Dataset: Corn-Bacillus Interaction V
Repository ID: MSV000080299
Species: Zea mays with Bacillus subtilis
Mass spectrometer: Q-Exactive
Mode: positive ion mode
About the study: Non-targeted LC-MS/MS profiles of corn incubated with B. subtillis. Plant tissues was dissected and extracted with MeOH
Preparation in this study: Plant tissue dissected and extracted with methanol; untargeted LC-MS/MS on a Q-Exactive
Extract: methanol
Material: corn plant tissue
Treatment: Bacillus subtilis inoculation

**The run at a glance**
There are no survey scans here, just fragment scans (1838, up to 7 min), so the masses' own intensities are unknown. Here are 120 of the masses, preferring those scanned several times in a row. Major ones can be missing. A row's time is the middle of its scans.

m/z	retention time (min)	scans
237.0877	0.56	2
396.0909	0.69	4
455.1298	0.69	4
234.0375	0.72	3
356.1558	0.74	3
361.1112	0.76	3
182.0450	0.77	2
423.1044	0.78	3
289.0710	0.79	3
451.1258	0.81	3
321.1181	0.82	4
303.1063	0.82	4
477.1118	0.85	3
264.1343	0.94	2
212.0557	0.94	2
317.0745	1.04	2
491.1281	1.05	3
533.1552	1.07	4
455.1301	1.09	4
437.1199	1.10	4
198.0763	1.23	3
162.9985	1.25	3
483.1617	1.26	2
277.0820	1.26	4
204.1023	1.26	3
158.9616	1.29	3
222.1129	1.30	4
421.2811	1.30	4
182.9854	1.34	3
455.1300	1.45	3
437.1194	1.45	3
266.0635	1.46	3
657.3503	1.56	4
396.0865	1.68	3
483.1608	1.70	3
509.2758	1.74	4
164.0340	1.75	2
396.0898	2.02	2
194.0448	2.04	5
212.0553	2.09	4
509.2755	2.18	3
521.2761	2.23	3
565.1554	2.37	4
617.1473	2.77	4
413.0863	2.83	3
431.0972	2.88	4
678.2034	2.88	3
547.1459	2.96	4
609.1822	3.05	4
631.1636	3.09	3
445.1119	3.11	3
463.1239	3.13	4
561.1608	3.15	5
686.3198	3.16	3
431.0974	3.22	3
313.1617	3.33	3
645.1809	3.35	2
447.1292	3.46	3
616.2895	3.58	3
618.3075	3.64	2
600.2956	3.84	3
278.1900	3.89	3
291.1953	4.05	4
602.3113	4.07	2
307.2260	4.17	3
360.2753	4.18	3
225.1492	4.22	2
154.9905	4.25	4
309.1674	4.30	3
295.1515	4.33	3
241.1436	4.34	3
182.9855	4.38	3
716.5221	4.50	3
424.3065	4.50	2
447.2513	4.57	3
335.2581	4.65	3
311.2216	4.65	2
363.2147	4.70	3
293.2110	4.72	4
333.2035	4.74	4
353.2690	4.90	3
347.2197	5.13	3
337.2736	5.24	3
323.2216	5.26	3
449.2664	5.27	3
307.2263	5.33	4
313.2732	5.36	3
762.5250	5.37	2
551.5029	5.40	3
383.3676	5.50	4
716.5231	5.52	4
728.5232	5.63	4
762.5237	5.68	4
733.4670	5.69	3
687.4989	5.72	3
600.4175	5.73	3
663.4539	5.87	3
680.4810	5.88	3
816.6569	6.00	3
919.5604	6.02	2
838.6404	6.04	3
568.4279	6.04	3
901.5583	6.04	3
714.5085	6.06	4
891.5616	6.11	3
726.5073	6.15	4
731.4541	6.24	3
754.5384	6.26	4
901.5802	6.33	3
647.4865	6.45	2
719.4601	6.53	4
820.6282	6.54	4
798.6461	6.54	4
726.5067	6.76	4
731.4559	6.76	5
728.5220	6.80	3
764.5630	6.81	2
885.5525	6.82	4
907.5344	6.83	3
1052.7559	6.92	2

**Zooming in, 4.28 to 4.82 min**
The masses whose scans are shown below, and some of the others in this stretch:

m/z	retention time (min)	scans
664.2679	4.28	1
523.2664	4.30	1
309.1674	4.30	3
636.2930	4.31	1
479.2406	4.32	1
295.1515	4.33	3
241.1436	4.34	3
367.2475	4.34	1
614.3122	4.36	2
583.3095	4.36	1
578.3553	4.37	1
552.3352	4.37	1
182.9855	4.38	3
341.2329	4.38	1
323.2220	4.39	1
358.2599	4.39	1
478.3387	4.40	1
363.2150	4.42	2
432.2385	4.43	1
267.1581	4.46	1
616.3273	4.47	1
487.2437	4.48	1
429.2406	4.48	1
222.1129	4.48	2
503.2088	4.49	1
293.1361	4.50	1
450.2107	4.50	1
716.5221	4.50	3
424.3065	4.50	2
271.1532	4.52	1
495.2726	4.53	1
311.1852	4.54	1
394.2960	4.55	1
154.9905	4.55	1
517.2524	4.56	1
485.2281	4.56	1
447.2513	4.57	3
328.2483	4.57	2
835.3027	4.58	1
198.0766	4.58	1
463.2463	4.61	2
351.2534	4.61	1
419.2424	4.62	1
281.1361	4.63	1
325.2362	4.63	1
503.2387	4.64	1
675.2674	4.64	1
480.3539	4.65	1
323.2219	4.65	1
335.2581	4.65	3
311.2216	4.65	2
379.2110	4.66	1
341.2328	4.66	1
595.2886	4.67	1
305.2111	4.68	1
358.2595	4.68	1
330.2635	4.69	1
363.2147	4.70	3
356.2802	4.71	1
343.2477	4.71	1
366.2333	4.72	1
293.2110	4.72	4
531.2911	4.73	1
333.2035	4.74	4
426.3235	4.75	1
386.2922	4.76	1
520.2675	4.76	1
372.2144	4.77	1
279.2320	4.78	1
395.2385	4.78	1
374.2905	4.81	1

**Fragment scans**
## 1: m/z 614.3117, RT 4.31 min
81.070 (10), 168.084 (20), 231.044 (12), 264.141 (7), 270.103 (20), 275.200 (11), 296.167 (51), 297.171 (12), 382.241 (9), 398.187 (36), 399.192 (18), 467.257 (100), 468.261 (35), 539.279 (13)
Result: Ion C29H48N3O9S+, likely [M+H]+ of C29H47N3O9S; structure open. Likely class: Carboxylic acids and derivatives. Another ion of the same compound would help confirm this.
Assigned peaks: 539.279 C27H43N2O7S+ (C2H5NO2 lost); 467.257 C24H39N2O5S+; 398.187 C19H30N2O5S+•; 382.241 C21H36NO3S+; 296.167 C16H26NO2S+; 275.200 C18H27O2+; 270.103 C18H12N3+; 264.141 C15H22NOS+; 168.084 C9H14NS+; 81.070 C6H9+

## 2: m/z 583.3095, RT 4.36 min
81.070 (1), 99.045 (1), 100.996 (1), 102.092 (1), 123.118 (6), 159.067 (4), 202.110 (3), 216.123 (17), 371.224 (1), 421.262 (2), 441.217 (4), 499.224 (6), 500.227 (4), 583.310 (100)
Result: Composition C28H48NaO11+; not identified further. Another ion of the same compound would help confirm this.

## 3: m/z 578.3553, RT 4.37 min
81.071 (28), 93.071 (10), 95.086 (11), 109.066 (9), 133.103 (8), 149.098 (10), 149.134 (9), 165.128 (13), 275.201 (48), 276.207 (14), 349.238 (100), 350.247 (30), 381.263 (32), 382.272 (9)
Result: Fragments with one fitting formula: 165.128 C11H17O+, 95.086 C7H11+.

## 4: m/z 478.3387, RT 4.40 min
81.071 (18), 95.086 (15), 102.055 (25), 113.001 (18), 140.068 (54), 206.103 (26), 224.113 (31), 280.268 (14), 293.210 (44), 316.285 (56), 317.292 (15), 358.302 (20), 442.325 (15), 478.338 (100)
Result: Fragments with one fitting formula: 102.055 C4H8NO2+.

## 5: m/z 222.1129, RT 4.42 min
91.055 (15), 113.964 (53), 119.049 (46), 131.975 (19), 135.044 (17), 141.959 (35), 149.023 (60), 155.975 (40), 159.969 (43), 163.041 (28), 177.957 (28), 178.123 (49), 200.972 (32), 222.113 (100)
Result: Tentative composition C12H16NO3+. This scan alone may not settle the call.

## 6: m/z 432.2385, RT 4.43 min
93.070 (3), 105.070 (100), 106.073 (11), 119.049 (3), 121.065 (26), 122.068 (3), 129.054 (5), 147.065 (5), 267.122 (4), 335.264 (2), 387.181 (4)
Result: Ion C24H34NO6+, likely [M+NH4]+ of C24H30O6; structure open.
Assigned peaks: 387.181 C22H27O6+ (C2H7N lost); 147.065 C6H11O4+; 129.054 C6H9O3+; 121.065 C8H9O+; 105.070 C8H9+

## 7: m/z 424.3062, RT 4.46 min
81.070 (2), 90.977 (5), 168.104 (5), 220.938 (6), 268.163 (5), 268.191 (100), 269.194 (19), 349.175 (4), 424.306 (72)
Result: Ranked ion formulas (unconfirmed): C24H42NO5+, score 0.26.

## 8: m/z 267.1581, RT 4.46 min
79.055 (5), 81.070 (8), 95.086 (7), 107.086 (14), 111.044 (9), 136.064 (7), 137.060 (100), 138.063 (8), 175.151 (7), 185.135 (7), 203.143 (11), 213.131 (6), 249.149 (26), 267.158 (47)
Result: Composition C15H23O4+; not identified further.
Assigned peaks: 267.158 C15H23O4+ precursor; 249.149 C15H21O3+ (H2O lost); 203.143 C14H19O+ (CH2O2 + H2O lost); 137.060 C8H9O2+; 111.044 C6H7O2+; 107.086 C8H11+; 95.086 C7H11+; 81.070 C6H9+; 79.055 C6H7+

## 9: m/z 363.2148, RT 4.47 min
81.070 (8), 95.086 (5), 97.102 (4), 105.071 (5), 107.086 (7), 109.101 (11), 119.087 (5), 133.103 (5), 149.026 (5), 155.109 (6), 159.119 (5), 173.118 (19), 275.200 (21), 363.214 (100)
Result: Ion C19H32NaO5+, likely [M+Na]+ of C19H32O5; structure open. This scan alone may not settle the call.
Assigned peaks: 363.214 C19H32NaO5+ precursor; 275.200 C18H27O2+; 173.118 C9H17O3+; 109.101 C8H13+; 107.086 C8H11+; 105.071 C8H9+; 97.102 C7H13+; 95.086 C7H11+; 81.070 C6H9+

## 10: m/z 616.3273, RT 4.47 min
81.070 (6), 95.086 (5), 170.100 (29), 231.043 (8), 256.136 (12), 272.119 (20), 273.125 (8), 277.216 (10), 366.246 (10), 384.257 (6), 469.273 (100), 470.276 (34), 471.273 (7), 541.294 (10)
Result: Fragments with one fitting formula: 95.086 C7H11+, 81.070 C6H9+.

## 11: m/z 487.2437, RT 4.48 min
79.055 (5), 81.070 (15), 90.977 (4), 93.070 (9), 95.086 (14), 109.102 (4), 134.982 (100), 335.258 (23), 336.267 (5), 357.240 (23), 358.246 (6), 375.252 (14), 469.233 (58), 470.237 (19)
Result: Tentative composition C22H41NaO8P+.
Assigned peaks: 469.233 C22H39NaO7P+ (H2O lost); 375.252 C21H36NaO4+; 335.258 C21H35O3+; 134.982 CH5NaO4P+; 95.086 C7H11+; 93.070 C7H9+; 81.070 C6H9+; 79.055 C6H7+

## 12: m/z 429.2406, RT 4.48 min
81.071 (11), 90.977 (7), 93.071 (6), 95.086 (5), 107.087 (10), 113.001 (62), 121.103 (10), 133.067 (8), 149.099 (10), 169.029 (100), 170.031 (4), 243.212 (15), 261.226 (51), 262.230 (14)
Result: Tentative composition C27H34NaO3+. Another ion of the same compound would help confirm this.

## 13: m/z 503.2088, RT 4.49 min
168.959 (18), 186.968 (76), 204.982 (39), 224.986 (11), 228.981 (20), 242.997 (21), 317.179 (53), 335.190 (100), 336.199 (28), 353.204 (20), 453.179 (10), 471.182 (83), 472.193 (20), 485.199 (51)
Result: Neutral losses: H2O to 485.199, CH4O to 471.182.

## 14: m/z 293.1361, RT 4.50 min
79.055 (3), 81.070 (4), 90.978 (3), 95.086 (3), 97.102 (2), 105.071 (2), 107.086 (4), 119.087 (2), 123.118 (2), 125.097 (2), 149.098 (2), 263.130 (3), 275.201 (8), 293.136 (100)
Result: Tentative composition C14H22NaO5+. This spectrum alone may not be enough to confirm it.

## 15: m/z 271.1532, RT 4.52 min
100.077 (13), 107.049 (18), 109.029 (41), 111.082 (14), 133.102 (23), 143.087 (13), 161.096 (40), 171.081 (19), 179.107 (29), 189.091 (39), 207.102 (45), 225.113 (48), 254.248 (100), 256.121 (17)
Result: Ion C14H23O5+, likely [M+H]+ of C14H22O5; structure open.
Assigned peaks: 225.113 C12H17O4+ (C2H6O lost); 207.102 C12H15O3+; 189.091 C12H13O2+; 179.107 C11H15O2+ (C3H8O3 lost); 171.081 C12H11O+; 161.096 C11H13O+; 133.102 C10H13+; 109.029 C6H5O2+; 107.049 C7H7O+

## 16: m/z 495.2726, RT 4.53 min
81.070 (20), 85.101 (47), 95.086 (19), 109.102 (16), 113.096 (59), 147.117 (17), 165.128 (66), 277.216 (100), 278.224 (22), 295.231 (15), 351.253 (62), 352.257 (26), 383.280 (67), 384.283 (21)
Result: Fragments with one fitting formula: 165.128 C11H17O+, 147.117 C11H15+, 113.096 C7H13O+, 95.086 C7H11+, 85.101 C6H13+, 81.070 C6H9+.

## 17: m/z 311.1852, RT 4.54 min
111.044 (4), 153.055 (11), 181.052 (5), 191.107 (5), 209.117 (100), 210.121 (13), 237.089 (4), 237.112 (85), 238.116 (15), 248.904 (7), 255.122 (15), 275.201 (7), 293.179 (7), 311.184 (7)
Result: Tentative composition C17H27O5+. This scan alone may not settle the call.
Assigned peaks: 311.184 C17H27O5+ precursor; 255.122 C13H19O5+ (C4H8 lost); 237.112 C13H17O4+ (C4H10O lost); 209.117 C12H17O3+; 191.107 C12H15O2+; 153.055 C8H9O3+; 111.044 C6H7O2+

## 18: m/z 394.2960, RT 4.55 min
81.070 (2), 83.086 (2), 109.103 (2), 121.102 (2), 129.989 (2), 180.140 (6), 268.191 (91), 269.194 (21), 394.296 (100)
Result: Tentative composition C23H40NO4+. This scan alone may not settle the call.
Assigned peaks: 394.296 C23H40NO4+ precursor; 268.191 C15H26NO3+

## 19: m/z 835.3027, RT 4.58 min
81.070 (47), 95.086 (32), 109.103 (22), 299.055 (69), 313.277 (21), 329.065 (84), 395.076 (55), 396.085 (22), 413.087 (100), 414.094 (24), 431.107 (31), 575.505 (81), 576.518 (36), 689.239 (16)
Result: Fragments with one fitting formula: 81.070 C6H9+.

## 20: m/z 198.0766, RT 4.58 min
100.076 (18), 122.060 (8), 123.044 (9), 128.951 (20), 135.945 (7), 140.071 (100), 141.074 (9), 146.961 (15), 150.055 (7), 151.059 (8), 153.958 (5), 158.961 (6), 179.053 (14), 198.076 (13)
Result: Tentative composition C9H12NO4+.
Assigned peaks: 198.076 C9H12NO4+ precursor; 150.055 C8H8NO2+ (CH4O2 lost); 140.071 C7H10NO2+ (C2H2O2 lost); 123.044 C7H7O2+ (C2H5NO2 lost); 122.060 C7H8NO+ (C2H4O3 lost); 100.076 C5H10NO+ (C4H2O3 lost)

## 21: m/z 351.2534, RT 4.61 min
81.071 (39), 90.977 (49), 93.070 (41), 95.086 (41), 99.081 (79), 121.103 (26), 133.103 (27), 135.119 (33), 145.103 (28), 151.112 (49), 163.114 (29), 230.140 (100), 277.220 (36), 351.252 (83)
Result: Tentative composition C21H35O4+. This scan alone may not settle the call.

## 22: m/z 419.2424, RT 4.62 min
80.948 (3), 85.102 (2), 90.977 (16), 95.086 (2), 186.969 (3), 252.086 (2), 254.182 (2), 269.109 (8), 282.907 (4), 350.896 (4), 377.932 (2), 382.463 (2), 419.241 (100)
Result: Tentative composition C22H36NaO6+. Another ion of the same compound would help confirm this.

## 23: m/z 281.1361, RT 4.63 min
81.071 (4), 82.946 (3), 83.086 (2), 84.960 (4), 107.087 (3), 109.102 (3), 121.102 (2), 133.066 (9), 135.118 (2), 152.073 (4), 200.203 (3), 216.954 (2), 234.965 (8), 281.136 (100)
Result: Fragments with one fitting formula: 121.102 C9H13+, 83.086 C6H11+.

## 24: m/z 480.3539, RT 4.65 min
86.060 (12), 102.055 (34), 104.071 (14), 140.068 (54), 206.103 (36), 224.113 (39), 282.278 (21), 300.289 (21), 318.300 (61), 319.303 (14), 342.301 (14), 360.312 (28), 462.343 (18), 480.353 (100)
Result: Ion C24H50NO8+, likely [M+H]+ of C24H49NO8; structure open. This scan alone may not settle the call.
Assigned peaks: 480.353 C24H50NO8+ precursor; 462.343 C24H48NO7+ (H2O lost); 360.312 C20H42NO4+; 342.301 C20H40NO3+; 318.300 C18H40NO3+; 300.289 C18H38NO2+; 282.278 C18H36NO+; 224.113 C8H18NO6+; 206.103 C8H16NO5+; 104.071 C4H10NO2+; 102.055 C4H8NO2+; 86.060 C4H8NO+

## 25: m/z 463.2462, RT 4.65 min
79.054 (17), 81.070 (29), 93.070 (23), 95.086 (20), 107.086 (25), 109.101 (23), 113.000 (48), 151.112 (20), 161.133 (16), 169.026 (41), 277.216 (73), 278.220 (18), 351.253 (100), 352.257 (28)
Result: Ranked ion formulas (unconfirmed): C22H40O8P+, score 0.60. The first would be C22H39O8P as [M+H]+. Under C22H40O8P+: fragments: 351.253 C21H35O4+, 277.216 C18H29O2+, 169.026 C4H10O5P+, 161.133 C12H17+, 151.112 C10H15O+, 113.000 CH6O4P+, 109.101 C8H13+, 107.086 C8H11+, 95.086 C7H11+, 93.070 C7H9+, 81.070 C6H9+, 79.054 C6H7+.

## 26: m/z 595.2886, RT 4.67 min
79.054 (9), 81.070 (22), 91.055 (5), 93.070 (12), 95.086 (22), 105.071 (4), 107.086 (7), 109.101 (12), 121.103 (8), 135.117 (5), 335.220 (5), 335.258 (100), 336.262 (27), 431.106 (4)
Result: Probably LPI 18:3, C27H47O12P, as [M+H]+.
Assigned peaks: 335.258 C21H35O3+; 135.117 C10H15+; 109.101 C8H13+; 107.086 C8H11+; 95.086 C7H11+; 93.070 C7H9+; 91.055 C7H7+; 81.070 C6H9+; 79.054 C6H7+

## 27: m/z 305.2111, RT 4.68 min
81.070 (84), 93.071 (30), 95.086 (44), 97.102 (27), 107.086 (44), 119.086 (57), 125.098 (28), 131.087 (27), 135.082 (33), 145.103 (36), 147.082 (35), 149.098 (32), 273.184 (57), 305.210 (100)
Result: Composition C19H29O3+; not identified further. This scan alone may not settle the call.
Assigned peaks: 305.210 C19H29O3+ precursor; 273.184 C18H25O2+ (CH4O lost); 119.086 C9H11+; 107.086 C8H11+; 95.086 C7H11+; 81.070 C6H9+

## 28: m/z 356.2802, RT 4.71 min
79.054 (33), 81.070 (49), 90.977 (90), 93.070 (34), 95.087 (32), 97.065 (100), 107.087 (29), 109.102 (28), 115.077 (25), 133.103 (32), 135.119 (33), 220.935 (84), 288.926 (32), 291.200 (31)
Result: Tentative composition C20H38NO4+. This scan alone may not settle the call.

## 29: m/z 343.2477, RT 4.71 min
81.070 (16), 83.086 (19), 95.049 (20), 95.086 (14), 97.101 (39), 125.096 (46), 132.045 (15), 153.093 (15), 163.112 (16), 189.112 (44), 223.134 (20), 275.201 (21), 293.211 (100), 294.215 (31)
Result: Tentatively the lipid FA 18:2;O3 methyl ester (C19H34O5, [M+H]+).
Assigned peaks: 293.211 C18H29O3+; 275.201 C18H27O2+; 189.112 C9H17O4+; 163.112 C11H15O+; 125.096 C8H13O+; 97.101 C7H13+; 95.086 C7H11+; 95.049 C6H7O+; 83.086 C6H11+; 81.070 C6H9+

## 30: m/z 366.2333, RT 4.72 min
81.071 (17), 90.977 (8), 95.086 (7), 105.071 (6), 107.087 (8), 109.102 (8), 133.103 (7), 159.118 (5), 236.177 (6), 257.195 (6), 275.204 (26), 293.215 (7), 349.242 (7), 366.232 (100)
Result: Fragments with one fitting formula: 105.071 C8H9+, 95.086 C7H11+.

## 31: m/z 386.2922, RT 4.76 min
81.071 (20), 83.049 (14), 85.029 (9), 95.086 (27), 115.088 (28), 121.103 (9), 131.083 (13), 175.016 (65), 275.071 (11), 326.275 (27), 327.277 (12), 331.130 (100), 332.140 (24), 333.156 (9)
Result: Fragments with one fitting formula: 83.049 C5H7O+.

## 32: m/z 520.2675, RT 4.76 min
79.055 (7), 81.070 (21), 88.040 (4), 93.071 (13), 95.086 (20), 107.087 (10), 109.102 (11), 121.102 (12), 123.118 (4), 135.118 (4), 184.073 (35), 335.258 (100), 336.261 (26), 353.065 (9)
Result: Ion C24H43NO9P+, likely [M+H]+ of C24H42NO9P; structure open. Likely class: Glycerophospholipids.
Assigned peaks: 335.258 C21H35O3+; 184.073 C5H15NO4P+; 135.118 C10H15+; 95.086 C7H11+; 93.071 C7H9+; 88.040 C3H6NO2+; 81.070 C6H9+; 79.055 C6H7+

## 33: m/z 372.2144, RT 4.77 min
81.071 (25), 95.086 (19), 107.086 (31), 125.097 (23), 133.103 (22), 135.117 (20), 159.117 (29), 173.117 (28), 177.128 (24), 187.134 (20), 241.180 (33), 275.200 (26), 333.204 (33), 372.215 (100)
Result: Ion C20H31NNaO4+, likely [M+Na]+ of C20H31NO4; structure open. Another ion of the same compound would help confirm this.
Assigned peaks: 372.215 C20H31NNaO4+ precursor; 333.204 C18H30NaO4+ (C2HN lost); 275.200 C18H27O2+ (C2H4NNaO2 lost); 241.180 C14H25O3+; 187.134 C10H19O3+; 177.128 C12H17O+; 173.117 C9H17O3+; 159.117 C12H15+; 135.117 C10H15+; 125.097 C8H13O+; 107.086 C8H11+; 95.086 C7H11+; 81.071 C6H9+

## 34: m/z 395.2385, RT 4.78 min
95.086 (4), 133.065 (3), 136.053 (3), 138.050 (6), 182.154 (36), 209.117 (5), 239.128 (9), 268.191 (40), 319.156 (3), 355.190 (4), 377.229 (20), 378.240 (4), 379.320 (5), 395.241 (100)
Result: Ranked ion formulas (unconfirmed): C17H35N2O8+, score 0.73. The first would be C17H34N2O8 as [M+H]+. Under C17H35N2O8+: peaks explained: 377.229 C17H33N2O7+, 268.191 C15H26NO3+, 209.117 C12H17O3+, 182.154 C11H20NO+, 133.065 C9H9O+, 95.086 C7H11+.

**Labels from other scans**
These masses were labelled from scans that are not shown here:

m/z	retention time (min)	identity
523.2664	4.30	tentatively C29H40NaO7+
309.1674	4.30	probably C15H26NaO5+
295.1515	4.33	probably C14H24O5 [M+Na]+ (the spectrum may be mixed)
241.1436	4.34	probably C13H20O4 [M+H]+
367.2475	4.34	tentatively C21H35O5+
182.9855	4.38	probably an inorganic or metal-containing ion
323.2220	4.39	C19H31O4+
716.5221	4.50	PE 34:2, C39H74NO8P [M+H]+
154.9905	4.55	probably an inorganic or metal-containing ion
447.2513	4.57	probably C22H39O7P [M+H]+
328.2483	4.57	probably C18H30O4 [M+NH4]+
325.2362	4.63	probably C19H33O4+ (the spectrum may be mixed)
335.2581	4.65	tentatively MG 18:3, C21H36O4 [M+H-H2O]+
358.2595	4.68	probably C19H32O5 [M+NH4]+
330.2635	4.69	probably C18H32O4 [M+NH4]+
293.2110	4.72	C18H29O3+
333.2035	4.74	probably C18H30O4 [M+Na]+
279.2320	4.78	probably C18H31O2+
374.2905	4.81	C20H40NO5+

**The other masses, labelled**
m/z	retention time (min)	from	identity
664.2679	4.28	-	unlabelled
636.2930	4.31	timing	probably [M+Na]+ of the molecule that gives 614.3122 (C29H47N3O9S)
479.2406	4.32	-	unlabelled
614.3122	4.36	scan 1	probably C29H47N3O9S [M+H]+
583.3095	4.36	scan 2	probably C28H48NaO11+
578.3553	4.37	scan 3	unlabelled
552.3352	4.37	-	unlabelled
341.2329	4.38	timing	probably [M+H]+ of the molecule that gives 363.2150 (C19H32O5)
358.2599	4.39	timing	probably [M+NH4]+ of the molecule that gives 363.2150 (C19H32O5)
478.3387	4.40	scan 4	unlabelled
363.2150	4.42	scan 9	probably C19H32O5 [M+Na]+
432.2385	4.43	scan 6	probably C24H30O6 [M+NH4]+
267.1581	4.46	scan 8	C15H23O4+
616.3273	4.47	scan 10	unlabelled
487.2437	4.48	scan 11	tentatively C22H41NaO8P+
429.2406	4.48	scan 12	tentatively C27H34NaO3+
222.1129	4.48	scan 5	tentatively C12H16NO3+
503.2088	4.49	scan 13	unlabelled
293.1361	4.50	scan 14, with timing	probably [M+Na]+ of the molecule that gives 271.1532 (C14H22O5)
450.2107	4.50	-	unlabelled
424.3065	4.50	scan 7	unlabelled
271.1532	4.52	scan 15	probably C14H22O5 [M+H]+
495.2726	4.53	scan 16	unlabelled
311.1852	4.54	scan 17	tentatively C17H27O5+
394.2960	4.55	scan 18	tentatively C23H40NO4+
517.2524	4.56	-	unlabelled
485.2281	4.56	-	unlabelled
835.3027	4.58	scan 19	unlabelled
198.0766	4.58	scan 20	tentatively C9H12NO4+
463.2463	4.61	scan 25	unlabelled
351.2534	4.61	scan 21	tentatively C21H35O4+
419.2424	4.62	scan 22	tentatively C22H36NaO6+
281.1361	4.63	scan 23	unlabelled
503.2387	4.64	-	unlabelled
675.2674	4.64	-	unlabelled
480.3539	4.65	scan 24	probably C24H49NO8 [M+H]+
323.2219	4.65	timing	probably [M+H-H2O]+ of the molecule that gives 358.2595 (C19H32O5)
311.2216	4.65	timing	probably [M+H]+ of the molecule that gives 328.2483 (C18H30O4)
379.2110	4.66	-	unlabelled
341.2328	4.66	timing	probably [M+H]+ of the molecule that gives 358.2595 (C19H32O5)
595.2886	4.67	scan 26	likely LPI 18:3, C27H47O12P [M+H]+
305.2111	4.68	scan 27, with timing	probably [M+H-2H2O]+ of the molecule that gives 358.2595 (C19H32O5)
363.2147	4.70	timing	probably [M+Na]+ of the molecule that gives 358.2595 (C19H32O5)
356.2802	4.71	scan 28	tentatively C20H38NO4+
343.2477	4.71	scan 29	tentatively FA 18:2;O3 methyl ester, C19H34O5 [M+H]+
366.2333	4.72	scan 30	unlabelled
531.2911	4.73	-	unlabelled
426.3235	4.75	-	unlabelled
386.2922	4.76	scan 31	unlabelled
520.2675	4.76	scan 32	probably C24H42NO9P [M+H]+
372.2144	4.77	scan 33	probably C20H31NO4 [M+Na]+
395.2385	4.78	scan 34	unlabelled

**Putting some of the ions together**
- At 4.36 min, 2 masses probably come from one molecule, C29H47N3O9S: 614.3122 [M+H]+ and 636.2930 [M+Na]+.
- At 4.42 min, 3 masses probably come from one molecule, C19H32O5: 363.2150 [M+Na]+, 341.2329 [M+H]+ and 358.2599 [M+NH4]+.
- At 4.52 min, 2 masses probably come from one molecule, C14H22O5: 271.1532 [M+H]+ and 293.1361 [M+Na]+.
- At 4.57 min, 2 masses probably come from one molecule, C18H30O4: 328.2483 [M+NH4]+ and 311.2216 [M+H]+.
- At 4.68 min, 5 masses probably come from one molecule, C19H32O5: 358.2595 [M+NH4]+, 341.2328 [M+H]+, 363.2147 [M+Na]+, 323.2219 [M+H-H2O]+ and 305.2111 [M+H-2H2O]+.